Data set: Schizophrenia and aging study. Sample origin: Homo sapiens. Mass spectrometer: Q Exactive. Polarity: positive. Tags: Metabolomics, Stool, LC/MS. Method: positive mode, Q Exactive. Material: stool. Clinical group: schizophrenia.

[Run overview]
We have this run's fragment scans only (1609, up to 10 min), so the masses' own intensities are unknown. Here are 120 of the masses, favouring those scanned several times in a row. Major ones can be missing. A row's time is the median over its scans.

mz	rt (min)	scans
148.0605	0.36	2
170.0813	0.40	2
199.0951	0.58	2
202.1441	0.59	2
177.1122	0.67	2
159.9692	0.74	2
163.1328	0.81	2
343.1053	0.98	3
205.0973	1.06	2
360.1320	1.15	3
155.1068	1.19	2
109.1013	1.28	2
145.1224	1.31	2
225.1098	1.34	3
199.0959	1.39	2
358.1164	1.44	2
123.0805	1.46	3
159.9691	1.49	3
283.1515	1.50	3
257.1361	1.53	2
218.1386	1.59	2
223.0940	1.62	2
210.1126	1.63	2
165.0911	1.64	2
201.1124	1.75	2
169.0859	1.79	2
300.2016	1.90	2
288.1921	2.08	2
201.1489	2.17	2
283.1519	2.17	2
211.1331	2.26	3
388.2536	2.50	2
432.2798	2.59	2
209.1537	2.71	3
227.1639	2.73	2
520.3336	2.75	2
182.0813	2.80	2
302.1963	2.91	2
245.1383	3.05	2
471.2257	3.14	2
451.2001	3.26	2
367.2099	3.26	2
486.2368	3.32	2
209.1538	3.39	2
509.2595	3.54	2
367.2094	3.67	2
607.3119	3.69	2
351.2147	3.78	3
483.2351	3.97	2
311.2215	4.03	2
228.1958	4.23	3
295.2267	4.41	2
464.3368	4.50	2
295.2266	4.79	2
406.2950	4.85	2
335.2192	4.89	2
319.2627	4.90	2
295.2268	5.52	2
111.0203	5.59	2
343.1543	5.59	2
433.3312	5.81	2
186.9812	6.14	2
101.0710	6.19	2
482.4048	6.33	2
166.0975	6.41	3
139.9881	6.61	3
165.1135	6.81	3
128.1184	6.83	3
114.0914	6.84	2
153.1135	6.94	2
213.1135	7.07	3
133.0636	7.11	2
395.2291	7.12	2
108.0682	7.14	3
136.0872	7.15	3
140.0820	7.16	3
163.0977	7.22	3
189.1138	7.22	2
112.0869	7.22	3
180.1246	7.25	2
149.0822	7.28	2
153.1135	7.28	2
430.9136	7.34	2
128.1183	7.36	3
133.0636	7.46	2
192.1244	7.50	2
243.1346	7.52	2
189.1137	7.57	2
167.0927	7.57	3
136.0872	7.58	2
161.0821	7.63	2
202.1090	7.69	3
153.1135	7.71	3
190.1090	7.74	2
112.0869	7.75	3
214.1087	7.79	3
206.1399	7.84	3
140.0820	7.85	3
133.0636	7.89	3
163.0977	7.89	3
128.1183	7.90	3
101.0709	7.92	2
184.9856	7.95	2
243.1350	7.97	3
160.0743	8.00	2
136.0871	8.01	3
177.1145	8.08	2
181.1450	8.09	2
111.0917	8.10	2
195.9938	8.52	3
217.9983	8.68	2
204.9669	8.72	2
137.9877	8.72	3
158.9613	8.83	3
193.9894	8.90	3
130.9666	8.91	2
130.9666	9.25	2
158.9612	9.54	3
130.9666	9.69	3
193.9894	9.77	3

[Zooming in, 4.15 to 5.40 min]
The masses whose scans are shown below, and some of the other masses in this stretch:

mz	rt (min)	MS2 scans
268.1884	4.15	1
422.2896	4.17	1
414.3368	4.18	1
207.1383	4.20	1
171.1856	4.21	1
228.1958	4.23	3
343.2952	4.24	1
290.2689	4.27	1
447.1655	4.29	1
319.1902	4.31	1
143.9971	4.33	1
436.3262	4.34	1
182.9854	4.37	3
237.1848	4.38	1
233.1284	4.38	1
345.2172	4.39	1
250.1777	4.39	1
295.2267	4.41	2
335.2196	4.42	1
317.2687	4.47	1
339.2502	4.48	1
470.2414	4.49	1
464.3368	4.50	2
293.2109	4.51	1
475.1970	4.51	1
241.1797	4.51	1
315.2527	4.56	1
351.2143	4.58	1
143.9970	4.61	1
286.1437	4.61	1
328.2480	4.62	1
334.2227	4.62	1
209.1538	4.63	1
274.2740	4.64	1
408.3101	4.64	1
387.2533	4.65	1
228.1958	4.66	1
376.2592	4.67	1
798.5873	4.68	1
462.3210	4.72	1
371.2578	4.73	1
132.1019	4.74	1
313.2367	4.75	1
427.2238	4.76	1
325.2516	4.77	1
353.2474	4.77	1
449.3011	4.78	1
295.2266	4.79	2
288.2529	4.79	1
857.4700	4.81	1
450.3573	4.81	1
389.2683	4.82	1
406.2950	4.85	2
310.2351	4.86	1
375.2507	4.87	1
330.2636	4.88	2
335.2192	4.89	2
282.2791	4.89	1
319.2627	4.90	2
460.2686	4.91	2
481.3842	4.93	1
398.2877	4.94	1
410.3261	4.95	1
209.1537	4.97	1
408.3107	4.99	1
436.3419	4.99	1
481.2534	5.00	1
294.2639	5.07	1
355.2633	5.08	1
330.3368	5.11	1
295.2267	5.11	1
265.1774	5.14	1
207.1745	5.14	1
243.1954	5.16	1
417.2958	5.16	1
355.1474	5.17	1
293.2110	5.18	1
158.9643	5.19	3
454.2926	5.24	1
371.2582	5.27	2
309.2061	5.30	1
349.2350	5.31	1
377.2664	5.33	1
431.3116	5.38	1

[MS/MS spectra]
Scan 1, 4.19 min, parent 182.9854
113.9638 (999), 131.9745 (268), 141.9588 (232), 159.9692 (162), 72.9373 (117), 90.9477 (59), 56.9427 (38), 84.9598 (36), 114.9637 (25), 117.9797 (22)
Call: Likely inorganic or metal-containing ion. Estimated probability 0.80.

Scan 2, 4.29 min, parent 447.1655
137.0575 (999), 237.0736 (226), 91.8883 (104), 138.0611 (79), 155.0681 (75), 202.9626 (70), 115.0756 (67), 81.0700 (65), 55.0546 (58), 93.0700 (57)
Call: C18H32NaO9S+; most likely C18H32O9S as [M+Na]+. No structure assigned. This ion alone may not settle the call. Estimated probability 0.82.
Fragment ions: 202.9626 C4H4NaO6S+; 155.0681 C6H12NaO3+; 137.0575 C6H10NaO2+; 115.0756 C6H11O2+; 93.0700 C7H9+; 81.0700 C6H9+; 55.0546 C4H7+

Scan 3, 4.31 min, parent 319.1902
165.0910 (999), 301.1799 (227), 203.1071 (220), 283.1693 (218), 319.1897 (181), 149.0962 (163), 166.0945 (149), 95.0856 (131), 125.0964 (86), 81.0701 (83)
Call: Ion formula C19H27O4+; adduct and structure open. Estimated probability 1.00.
Fragment ions: 319.1897 C19H27O4+ (precursor); 301.1799 C19H25O3+ (loss of H2O); 283.1693 C19H23O2+ (loss of 2 H2O); 203.1071 C13H15O2+; 165.0910 C10H13O2+; 149.0962 C10H13O+; 125.0964 C8H13O+; 95.0856 C7H11+; 81.0701 C6H9+

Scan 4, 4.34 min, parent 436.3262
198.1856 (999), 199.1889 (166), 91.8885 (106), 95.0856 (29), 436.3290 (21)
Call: C22H46NO7+; most likely C22H45NO7 as [M+H]+. No structure assigned. Estimated probability 0.94.
Fragment ions: 436.3290 C22H46NO7+ (precursor); 198.1856 C12H24NO+
Ranked candidates for C22H45NO7 [M+H]+: CCCCCCCCCC(=O)NCCOCCOCCOCCOCCOCCO (in silico): 0.23; not listed: 0.77

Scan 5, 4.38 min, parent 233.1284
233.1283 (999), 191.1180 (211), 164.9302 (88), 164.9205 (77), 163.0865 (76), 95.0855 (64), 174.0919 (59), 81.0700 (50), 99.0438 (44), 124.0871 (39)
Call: Tentative composition C13H17N2O2+. Estimated probability 0.75.
Fragment ions: 233.1283 C13H17N2O2+ (precursor); 191.1180 C11H15N2O+ (loss of C2H2O); 174.0919 C11H12NO+ (loss of C2H5NO); 163.0865 C9H11N2O+ (loss of C4H6O); 99.0438 C5H7O2+; 95.0855 C7H11+; 81.0700 C6H9+

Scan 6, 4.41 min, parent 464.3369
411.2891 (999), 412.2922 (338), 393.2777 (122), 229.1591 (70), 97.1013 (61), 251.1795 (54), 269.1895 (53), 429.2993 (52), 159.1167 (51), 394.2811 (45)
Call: C27H46NO5+; most likely C27H42O5 as [M+NH4]+. No structure assigned. Estimated probability 0.82. Likely class: Steroids and steroid derivatives.
Fragment ions: 429.2993 C27H41O4+ (loss of H2O + NH3); 411.2891 C27H39O3+ (loss of 2 H2O + NH3); 251.1795 C19H23+; 229.1591 C16H21O+; 159.1167 C12H15+; 97.1013 C7H13+

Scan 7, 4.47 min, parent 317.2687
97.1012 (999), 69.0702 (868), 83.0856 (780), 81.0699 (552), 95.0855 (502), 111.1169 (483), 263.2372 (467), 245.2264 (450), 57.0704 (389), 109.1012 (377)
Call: Likely 9,10-Dihydroxystearic acid, CCCCCCCCC(O)C(O)CCCCCCCC(=O)O or a close isomer (C18H36O4, [M+H]+). Estimated probability 0.83. Likely class: Fatty Acyls.
Fragment ions: 263.2372 C18H31O+ (loss of 3 H2O); 245.2264 C18H29+; 111.1169 C8H15+; 109.1012 C8H13+; 97.1012 C7H13+; 95.0855 C7H11+; 83.0856 C6H11+; 81.0699 C6H9+; 69.0702 C5H9+; 57.0704 C4H9+

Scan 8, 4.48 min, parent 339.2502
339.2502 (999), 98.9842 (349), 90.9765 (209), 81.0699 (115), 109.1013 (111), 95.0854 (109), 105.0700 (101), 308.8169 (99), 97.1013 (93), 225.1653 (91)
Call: Comes out with scan 7, and together they fit one molecule, C18H36O4, as [M+H]+ there and [M+Na]+ here. That would make the ion C18H36NaO4+.

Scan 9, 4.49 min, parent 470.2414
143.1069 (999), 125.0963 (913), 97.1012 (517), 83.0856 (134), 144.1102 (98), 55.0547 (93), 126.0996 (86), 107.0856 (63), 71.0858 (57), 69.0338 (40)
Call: C20H40NO9S+; most likely C20H36O9S as [M+NH4]+. No structure assigned. Estimated probability 0.95. Likely class: Fatty Acyls.
Fragment ions: 143.1069 C8H15O2+; 125.0963 C8H13O+; 107.0856 C8H11+; 97.1012 C7H13+; 83.0856 C6H11+; 71.0858 C5H11+; 55.0547 C4H7+

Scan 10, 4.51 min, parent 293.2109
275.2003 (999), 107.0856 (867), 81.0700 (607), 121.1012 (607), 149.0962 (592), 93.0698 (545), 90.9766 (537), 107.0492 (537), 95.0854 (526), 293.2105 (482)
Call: Ion formula C18H29O3+; adduct and structure open. Estimated probability 1.00.
Fragment ions: 293.2105 C18H29O3+ (precursor); 275.2003 C18H27O2+ (loss of H2O); 149.0962 C10H13O+; 121.1012 C9H13+; 107.0856 C8H11+; 107.0492 C7H7O+; 95.0854 C7H11+; 93.0698 C7H9+; 81.0700 C6H9+

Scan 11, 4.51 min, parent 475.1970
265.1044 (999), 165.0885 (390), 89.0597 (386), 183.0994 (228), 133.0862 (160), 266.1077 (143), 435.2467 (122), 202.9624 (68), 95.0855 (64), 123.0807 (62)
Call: Elutes with scan 9, and together they fit one molecule, C20H36O9S, as [M+NH4]+ there and [M+Na]+ here. So this ion is probably C20H36NaO9S+.
Fragment ions: 265.1044 C12H18NaO5+; 202.9624 C4H4NaO6S+; 183.0994 C8H16NaO3+; 165.0885 C8H14NaO2+; 133.0862 C6H13O3+; 123.0807 C8H11O+; 95.0855 C7H11+; 89.0597 C4H9O2+

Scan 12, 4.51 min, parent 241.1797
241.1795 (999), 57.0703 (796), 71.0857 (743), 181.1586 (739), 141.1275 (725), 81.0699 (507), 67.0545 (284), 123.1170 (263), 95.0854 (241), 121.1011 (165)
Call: Ion formula C14H25O3+; adduct and structure open. Estimated probability 1.00.
Fragment ions: 241.1795 C14H25O3+ (precursor); 181.1586 C12H21O+ (loss of C2H4O2); 141.1275 C9H17O+; 123.1170 C9H15+; 121.1011 C9H13+; 95.0854 C7H11+; 81.0699 C6H9+; 71.0857 C5H11+; 67.0545 C5H7+; 57.0703 C4H9+

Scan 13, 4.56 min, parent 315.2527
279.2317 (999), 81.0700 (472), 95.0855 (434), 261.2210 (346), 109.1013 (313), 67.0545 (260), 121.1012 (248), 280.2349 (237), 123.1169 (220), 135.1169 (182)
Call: C18H35O4+; most likely C18H34O4 as [M+H]+. No structure assigned. Estimated probability 0.80.
Fragment ions: 279.2317 C18H31O2+ (loss of 2 H2O); 261.2210 C18H29O+ (loss of 3 H2O); 135.1169 C10H15+; 123.1169 C9H15+; 121.1012 C9H13+; 109.1013 C8H13+; 95.0855 C7H11+; 81.0700 C6H9+; 67.0545 C5H7+
Ranked candidates for C18H34O4 [M+H]+: 18-hydroxy-(9,10)-epoxy-octadecanoate, O=C(O)CCCCCCCC1OC1CCCCCCCCO: 0.10; not listed: 0.90

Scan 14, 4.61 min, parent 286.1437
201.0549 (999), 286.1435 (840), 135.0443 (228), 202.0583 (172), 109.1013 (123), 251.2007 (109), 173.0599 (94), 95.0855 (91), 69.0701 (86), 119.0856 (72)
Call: Ion formula C17H20NO3+; adduct and structure open. Estimated probability 0.99.
Fragment ions: 286.1435 C17H20NO3+ (precursor); 201.0549 C12H9O3+ (loss of C5H11N); 173.0599 C11H9O2+; 135.0443 C8H7O2+; 119.0856 C9H11+; 109.1013 C8H13+; 95.0855 C7H11+; 69.0701 C5H9+

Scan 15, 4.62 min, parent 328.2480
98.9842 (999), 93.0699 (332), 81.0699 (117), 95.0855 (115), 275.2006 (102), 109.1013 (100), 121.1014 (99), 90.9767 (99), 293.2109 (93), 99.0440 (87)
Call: Ion formula C18H34NO4+; adduct and structure open. Much of the strong signal is not assigned to this ion.

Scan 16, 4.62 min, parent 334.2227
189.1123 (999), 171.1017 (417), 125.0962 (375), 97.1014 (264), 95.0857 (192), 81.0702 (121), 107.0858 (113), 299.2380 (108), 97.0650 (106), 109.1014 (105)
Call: C16H32NO6+; most likely C16H28O6 as [M+NH4]+. No structure assigned. Estimated probability 0.85.
Fragment ions: 189.1123 C9H17O4+; 171.1017 C9H15O3+; 125.0962 C8H13O+; 109.1014 C8H13+; 107.0858 C8H11+; 97.1014 C7H13+; 97.0650 C6H9O+; 95.0857 C7H11+; 81.0702 C6H9+
Ranked candidates for C16H28O6 [M+NH4]+: 9-(hexanoyloxymethoxy)-9-oxononanoic acid, CCCCCC(=O)OCOC(=O)CCCCCCCC(=O)O: 0.29; not listed: 0.71

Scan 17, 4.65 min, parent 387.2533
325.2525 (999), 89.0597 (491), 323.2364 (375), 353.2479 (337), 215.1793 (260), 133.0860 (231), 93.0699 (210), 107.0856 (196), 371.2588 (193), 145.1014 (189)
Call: Tentative composition C24H35O4+. Estimated probability 0.64.
Fragment ions: 325.2525 C23H33O+ (loss of CH2O3); 323.2364 C23H31O+ (loss of CH2O2 + H2O); 215.1793 C16H23+; 145.1014 C11H13+; 107.0856 C8H11+; 93.0699 C7H9+

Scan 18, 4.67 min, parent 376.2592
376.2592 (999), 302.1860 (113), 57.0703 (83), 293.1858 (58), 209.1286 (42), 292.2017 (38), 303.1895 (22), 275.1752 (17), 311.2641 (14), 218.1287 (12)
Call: Ion formula C21H34N3O3+; adduct and structure open. Estimated probability 0.93.
Fragment ions: 376.2592 C21H34N3O3+ (precursor); 302.1860 C17H24N3O2+ (loss of C4H10O); 293.1858 C16H25N2O3+ (loss of C5H9N); 292.2017 C16H26N3O2+ (loss of C5H8O); 275.1752 C16H23N2O2+; 218.1287 C12H16N3O+; 209.1286 C11H17N2O2+; 57.0703 C4H9+

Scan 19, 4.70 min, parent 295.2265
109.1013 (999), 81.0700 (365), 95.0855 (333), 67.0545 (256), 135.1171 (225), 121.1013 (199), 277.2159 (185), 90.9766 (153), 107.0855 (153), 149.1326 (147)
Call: Ion formula C18H31O3+; adduct and structure open. Estimated probability 1.00.
Fragment ions: 277.2159 C18H29O2+ (loss of H2O); 149.1326 C11H17+; 135.1171 C10H15+; 121.1013 C9H13+; 109.1013 C8H13+; 107.0855 C8H11+; 95.0855 C7H11+; 81.0700 C6H9+; 67.0545 C5H7+

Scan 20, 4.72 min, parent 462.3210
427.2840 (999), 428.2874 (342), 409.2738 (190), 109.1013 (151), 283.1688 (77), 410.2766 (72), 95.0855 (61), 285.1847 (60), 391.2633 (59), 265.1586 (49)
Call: C27H44NO5+; most likely C27H40O5 as [M+NH4]+. No structure assigned. Estimated probability 0.92.
Fragment ions: 427.2840 C27H39O4+ (loss of H2O + NH3); 409.2738 C27H37O3+ (loss of 2 H2O + NH3); 391.2633 C27H35O2+; 285.1847 C19H25O2+; 109.1013 C8H13+; 95.0855 C7H11+

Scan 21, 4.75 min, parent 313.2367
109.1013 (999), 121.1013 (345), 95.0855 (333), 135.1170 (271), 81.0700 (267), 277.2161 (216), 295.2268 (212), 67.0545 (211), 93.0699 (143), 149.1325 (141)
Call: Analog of FA 18:2;O; mass difference +15.9949, +O. That gives C18H32O4 ([M+H]+). Treat the relationship as a lead only.
Fragment ions: 295.2268 C18H31O3+ (loss of H2O); 277.2161 C18H29O2+ (loss of 2 H2O); 149.1325 C11H17+; 135.1170 C10H15+; 121.1013 C9H13+; 109.1013 C8H13+; 95.0855 C7H11+; 93.0699 C7H9+; 81.0700 C6H9+; 67.0545 C5H7+

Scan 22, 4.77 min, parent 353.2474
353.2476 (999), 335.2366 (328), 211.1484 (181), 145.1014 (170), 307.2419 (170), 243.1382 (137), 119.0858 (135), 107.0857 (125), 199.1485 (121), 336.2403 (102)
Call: Ion formula C24H33O2+; adduct and structure open. Estimated probability 1.00. Likely class: Steroids and steroid derivatives. Possibly formed in the source.
Fragment ions: 353.2476 C24H33O2+ (precursor); 335.2366 C24H31O+ (loss of H2O); 307.2419 C23H31+ (loss of CH2O2); 243.1382 C16H19O2+; 211.1484 C16H19+; 199.1485 C15H19+; 145.1014 C11H13+; 119.0858 C9H11+; 107.0857 C8H11+

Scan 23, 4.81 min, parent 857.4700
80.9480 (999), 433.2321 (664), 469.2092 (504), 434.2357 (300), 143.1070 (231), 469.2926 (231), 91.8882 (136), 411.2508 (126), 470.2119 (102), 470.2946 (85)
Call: By mass alone: 143.1070 C8H15O2+.

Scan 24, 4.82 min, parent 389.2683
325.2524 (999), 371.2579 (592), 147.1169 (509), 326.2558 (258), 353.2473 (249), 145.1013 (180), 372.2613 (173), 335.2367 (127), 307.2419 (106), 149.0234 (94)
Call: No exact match. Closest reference: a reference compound, CC(C=CC(=O)O)C1CCC2C3CCC4CC(O)CCC4(C)C3CC(O)C12C ([M+H-H2O]+ 373.2737), shifted by +15.9949 (+O). That gives C24H37O4+. The link is tentative.
Fragment ions: 371.2579 C24H35O3+ (loss of H2O); 353.2473 C24H33O2+ (loss of 2 H2O); 335.2367 C24H31O+ (loss of 3 H2O); 325.2524 C23H33O+ (loss of CH2O2 + H2O); 147.1169 C11H15+; 145.1013 C11H13+

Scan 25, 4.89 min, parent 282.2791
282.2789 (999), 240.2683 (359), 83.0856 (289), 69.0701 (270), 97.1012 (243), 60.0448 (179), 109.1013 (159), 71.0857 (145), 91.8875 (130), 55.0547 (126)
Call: C18H36NO+; most likely C18H35NO as [M+H]+. No structure assigned. Estimated probability 0.84.
Fragment ions: 282.2789 C18H36NO+ (precursor); 240.2683 C16H34N+ (loss of C2H2O); 109.1013 C8H13+; 97.1012 C7H13+; 83.0856 C6H11+; 71.0857 C5H11+; 69.0701 C5H9+; 60.0448 C2H6NO+; 55.0547 C4H7+
Ranked candidates for C18H35NO [M+H]+: N-hexadec-1-enylacetamide, CCCCCCCCCCCCCCC=CNC(C)=O: 0.24; not listed: 0.76

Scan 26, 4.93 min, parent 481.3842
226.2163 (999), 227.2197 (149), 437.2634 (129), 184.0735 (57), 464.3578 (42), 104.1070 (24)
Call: Ranked ion formulas (unconfirmed): C24H53N2O7+ 0.76. Under C24H53N2O7+: assigned ions: 464.3578 C24H50NO7+, 226.2163 C14H28NO+.

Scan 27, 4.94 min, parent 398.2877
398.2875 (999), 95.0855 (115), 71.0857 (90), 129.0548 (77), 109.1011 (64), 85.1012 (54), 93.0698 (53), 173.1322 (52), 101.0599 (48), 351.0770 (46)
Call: Tentative composition C20H41NNaO5+. This ion alone may not settle the call. Estimated probability 0.74.
Fragment ions: 398.2875 C20H41NNaO5+ (precursor); 173.1322 C13H17+; 129.0548 C6H9O3+; 109.1011 C8H13+; 101.0599 C5H9O2+; 95.0855 C7H11+; 93.0698 C7H9+; 85.1012 C6H13+; 71.0857 C5H11+

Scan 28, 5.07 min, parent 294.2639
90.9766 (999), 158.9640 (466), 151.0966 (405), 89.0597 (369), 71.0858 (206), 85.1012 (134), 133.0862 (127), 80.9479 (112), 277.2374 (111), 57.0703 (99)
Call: C15H36NO4+; most likely C15H32O4 as [M+NH4]+. No structure assigned. Much of the strong signal is not assigned to this ion.

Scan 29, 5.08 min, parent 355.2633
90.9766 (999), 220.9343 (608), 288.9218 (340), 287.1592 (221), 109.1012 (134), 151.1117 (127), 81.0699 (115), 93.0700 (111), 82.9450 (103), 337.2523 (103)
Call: Tentative composition C24H35O2+. A better scan would help confirm this. Much of the strong signal is not assigned to this ion.

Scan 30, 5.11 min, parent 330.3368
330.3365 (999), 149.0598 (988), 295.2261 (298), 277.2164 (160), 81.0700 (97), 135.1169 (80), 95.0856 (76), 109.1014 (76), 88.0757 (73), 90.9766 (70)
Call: C20H44NO2+; most likely C20H40O2 as [M+NH4]+. No structure assigned.

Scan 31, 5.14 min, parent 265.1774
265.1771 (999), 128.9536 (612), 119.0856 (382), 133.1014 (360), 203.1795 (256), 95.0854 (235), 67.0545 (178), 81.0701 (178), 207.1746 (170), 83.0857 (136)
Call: C14H26NaO3+; most likely C14H26O3 as [M+Na]+. No structure assigned. This ion alone may not settle the call. Estimated probability 0.86.
Fragment ions: 265.1771 C14H26NaO3+ (precursor); 207.1746 C14H23O+; 133.1014 C10H13+; 119.0856 C9H11+; 95.0854 C7H11+; 83.0857 C6H11+; 81.0701 C6H9+; 67.0545 C5H7+

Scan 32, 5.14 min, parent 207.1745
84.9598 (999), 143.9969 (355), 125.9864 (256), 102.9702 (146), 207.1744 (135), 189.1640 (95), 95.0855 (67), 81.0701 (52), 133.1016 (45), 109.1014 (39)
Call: Ion formula C14H23O+; adduct and structure open. Much of the strong signal is not assigned to this ion.

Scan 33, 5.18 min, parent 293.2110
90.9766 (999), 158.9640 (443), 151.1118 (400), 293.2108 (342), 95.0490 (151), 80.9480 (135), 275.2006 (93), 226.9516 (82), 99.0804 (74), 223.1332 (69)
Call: Ion formula C18H29O3+; adduct and structure open. A better scan would help confirm this. Much of the strong signal is not assigned to this ion.

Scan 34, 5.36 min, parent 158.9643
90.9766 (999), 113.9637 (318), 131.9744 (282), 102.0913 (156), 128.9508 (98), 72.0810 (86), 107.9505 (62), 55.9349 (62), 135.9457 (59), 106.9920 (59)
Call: Likely salt cluster ion. A better scan would help confirm this. Estimated probability 0.78.

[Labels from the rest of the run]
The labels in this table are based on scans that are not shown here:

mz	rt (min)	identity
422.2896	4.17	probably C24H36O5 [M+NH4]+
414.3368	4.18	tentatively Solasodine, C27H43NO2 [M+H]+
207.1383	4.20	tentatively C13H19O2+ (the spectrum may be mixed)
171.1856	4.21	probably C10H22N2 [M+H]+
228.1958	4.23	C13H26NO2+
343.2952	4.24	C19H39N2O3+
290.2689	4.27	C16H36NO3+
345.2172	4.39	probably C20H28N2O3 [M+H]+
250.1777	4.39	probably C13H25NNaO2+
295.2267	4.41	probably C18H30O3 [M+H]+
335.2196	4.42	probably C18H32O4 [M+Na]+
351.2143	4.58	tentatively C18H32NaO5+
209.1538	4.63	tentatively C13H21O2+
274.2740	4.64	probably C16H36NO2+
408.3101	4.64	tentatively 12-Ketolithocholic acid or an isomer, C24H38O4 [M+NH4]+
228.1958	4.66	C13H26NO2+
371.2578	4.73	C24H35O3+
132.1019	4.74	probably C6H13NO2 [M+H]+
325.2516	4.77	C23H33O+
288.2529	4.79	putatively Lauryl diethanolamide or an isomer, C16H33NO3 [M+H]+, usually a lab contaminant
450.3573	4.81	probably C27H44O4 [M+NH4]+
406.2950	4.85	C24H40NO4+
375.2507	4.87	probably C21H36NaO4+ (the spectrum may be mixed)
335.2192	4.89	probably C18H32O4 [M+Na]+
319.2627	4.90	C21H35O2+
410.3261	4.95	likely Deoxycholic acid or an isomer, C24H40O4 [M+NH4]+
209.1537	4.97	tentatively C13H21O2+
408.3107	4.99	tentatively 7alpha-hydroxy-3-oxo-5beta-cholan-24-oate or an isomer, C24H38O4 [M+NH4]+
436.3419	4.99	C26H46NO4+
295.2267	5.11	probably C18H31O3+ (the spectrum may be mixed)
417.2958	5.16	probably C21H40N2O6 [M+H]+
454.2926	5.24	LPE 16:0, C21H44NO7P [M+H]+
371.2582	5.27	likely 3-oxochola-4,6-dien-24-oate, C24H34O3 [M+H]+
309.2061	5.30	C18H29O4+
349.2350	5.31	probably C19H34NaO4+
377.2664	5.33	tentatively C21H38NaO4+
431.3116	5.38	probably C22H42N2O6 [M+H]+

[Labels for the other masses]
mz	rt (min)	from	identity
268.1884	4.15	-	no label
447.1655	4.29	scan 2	probably C18H32O9S [M+Na]+
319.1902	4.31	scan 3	C19H27O4+
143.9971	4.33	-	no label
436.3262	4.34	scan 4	probably C22H45NO7 [M+H]+
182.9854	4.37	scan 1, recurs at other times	probably an inorganic or metal-containing ion (perhaps background, or a peak's tail)
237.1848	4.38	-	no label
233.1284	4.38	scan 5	tentatively C13H17N2O2+
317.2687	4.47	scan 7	likely 9,10-Dihydroxystearic acid or an isomer, C18H36O4 [M+H]+
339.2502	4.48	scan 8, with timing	probably [M+Na]+ of the molecule that gives 317.2687 (likely 9,10-Dihydroxystearic acid or an isomer)
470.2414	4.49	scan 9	probably C20H36O9S [M+NH4]+
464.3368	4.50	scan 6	probably C27H42O5 [M+NH4]+
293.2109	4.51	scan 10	C18H29O3+
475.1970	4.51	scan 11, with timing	probably [M+Na]+ of the molecule that gives 470.2414 (C20H36O9S)
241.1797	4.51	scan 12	C14H25O3+
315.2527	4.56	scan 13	probably C18H34O4 [M+H]+
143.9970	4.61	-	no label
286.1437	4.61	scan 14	C17H20NO3+
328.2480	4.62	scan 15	probably C18H34NO4+ (the spectrum may be mixed)
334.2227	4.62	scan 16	probably C16H28O6 [M+NH4]+
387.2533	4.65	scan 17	tentatively C24H35O4+
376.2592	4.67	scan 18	C21H34N3O3+
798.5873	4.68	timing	probably [2M+NH4]+ of the molecule that gives 408.3101 (tentatively 12-Ketolithocholic acid or an isomer)
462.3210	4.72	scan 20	probably C27H40O5 [M+NH4]+
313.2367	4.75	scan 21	probably C18H32O4 [M+H]+
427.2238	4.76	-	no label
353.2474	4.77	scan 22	C24H33O2+
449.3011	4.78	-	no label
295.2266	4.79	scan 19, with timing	probably [M+H-H2O]+ of the molecule that gives 313.2367 (C18H32O4)
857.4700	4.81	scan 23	no label
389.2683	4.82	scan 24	C24H37O4+
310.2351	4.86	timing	probably [M+Na]+ of the molecule that gives 288.2529 (putatively Lauryl diethanolamide or an isomer), usually a lab contaminant
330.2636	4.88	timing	probably [M+NH4]+ of the molecule that gives 335.2192 (C18H32O4)
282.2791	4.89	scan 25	probably C18H35NO [M+H]+
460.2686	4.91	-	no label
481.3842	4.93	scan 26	no label
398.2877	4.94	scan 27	tentatively C20H41NNaO5+
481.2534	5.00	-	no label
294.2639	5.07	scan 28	probably C15H32O4 [M+NH4]+ (the spectrum may be mixed)
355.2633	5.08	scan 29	tentatively C24H35O2+ (the spectrum may be mixed)
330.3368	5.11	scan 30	probably C20H40O2 [M+NH4]+
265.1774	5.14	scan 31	probably C14H26O3 [M+Na]+
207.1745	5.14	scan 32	probably C14H23O+ (the spectrum may be mixed)
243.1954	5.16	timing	probably [M+H]+ of the molecule that gives 265.1774 (C14H26O3)
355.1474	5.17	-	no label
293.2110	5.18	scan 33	probably C18H29O3+ (the spectrum may be mixed)
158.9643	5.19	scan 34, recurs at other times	probably a salt cluster ion (perhaps background, or a peak's tail)

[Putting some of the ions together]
- At 4.47 min, 2 masses probably come from one molecule, likely 9,10-Dihydroxystearic acid or an isomer (C18H36O4): 317.2687 [M+H]+ and 339.2502 [M+Na]+.
- At 4.49 min, 2 masses probably come from one molecule, C20H36O9S: 470.2414 [M+NH4]+ and 475.1970 [M+Na]+.
- At 4.64 min, 2 masses probably come from one molecule, tentatively 12-Ketolithocholic acid or an isomer (C24H38O4): 408.3101 [M+NH4]+ and 798.5873 [2M+NH4]+.
- At 4.75 min, 2 masses probably come from one molecule, C18H32O4: 313.2367 [M+H]+ and 295.2266 [M+H-H2O]+.
- At 4.79 min, 2 masses probably come from one molecule, putatively Lauryl diethanolamide or an isomer (C16H33NO3), usually a lab contaminant: 288.2529 [M+H]+ and 310.2351 [M+Na]+.
- At 4.89 min, 2 masses probably come from one molecule, C18H32O4: 335.2192 [M+Na]+ and 330.2636 [M+NH4]+.
- At 5.14 min, 2 masses probably come from one molecule, C14H26O3: 265.1774 [M+Na]+ and 243.1954 [M+H]+.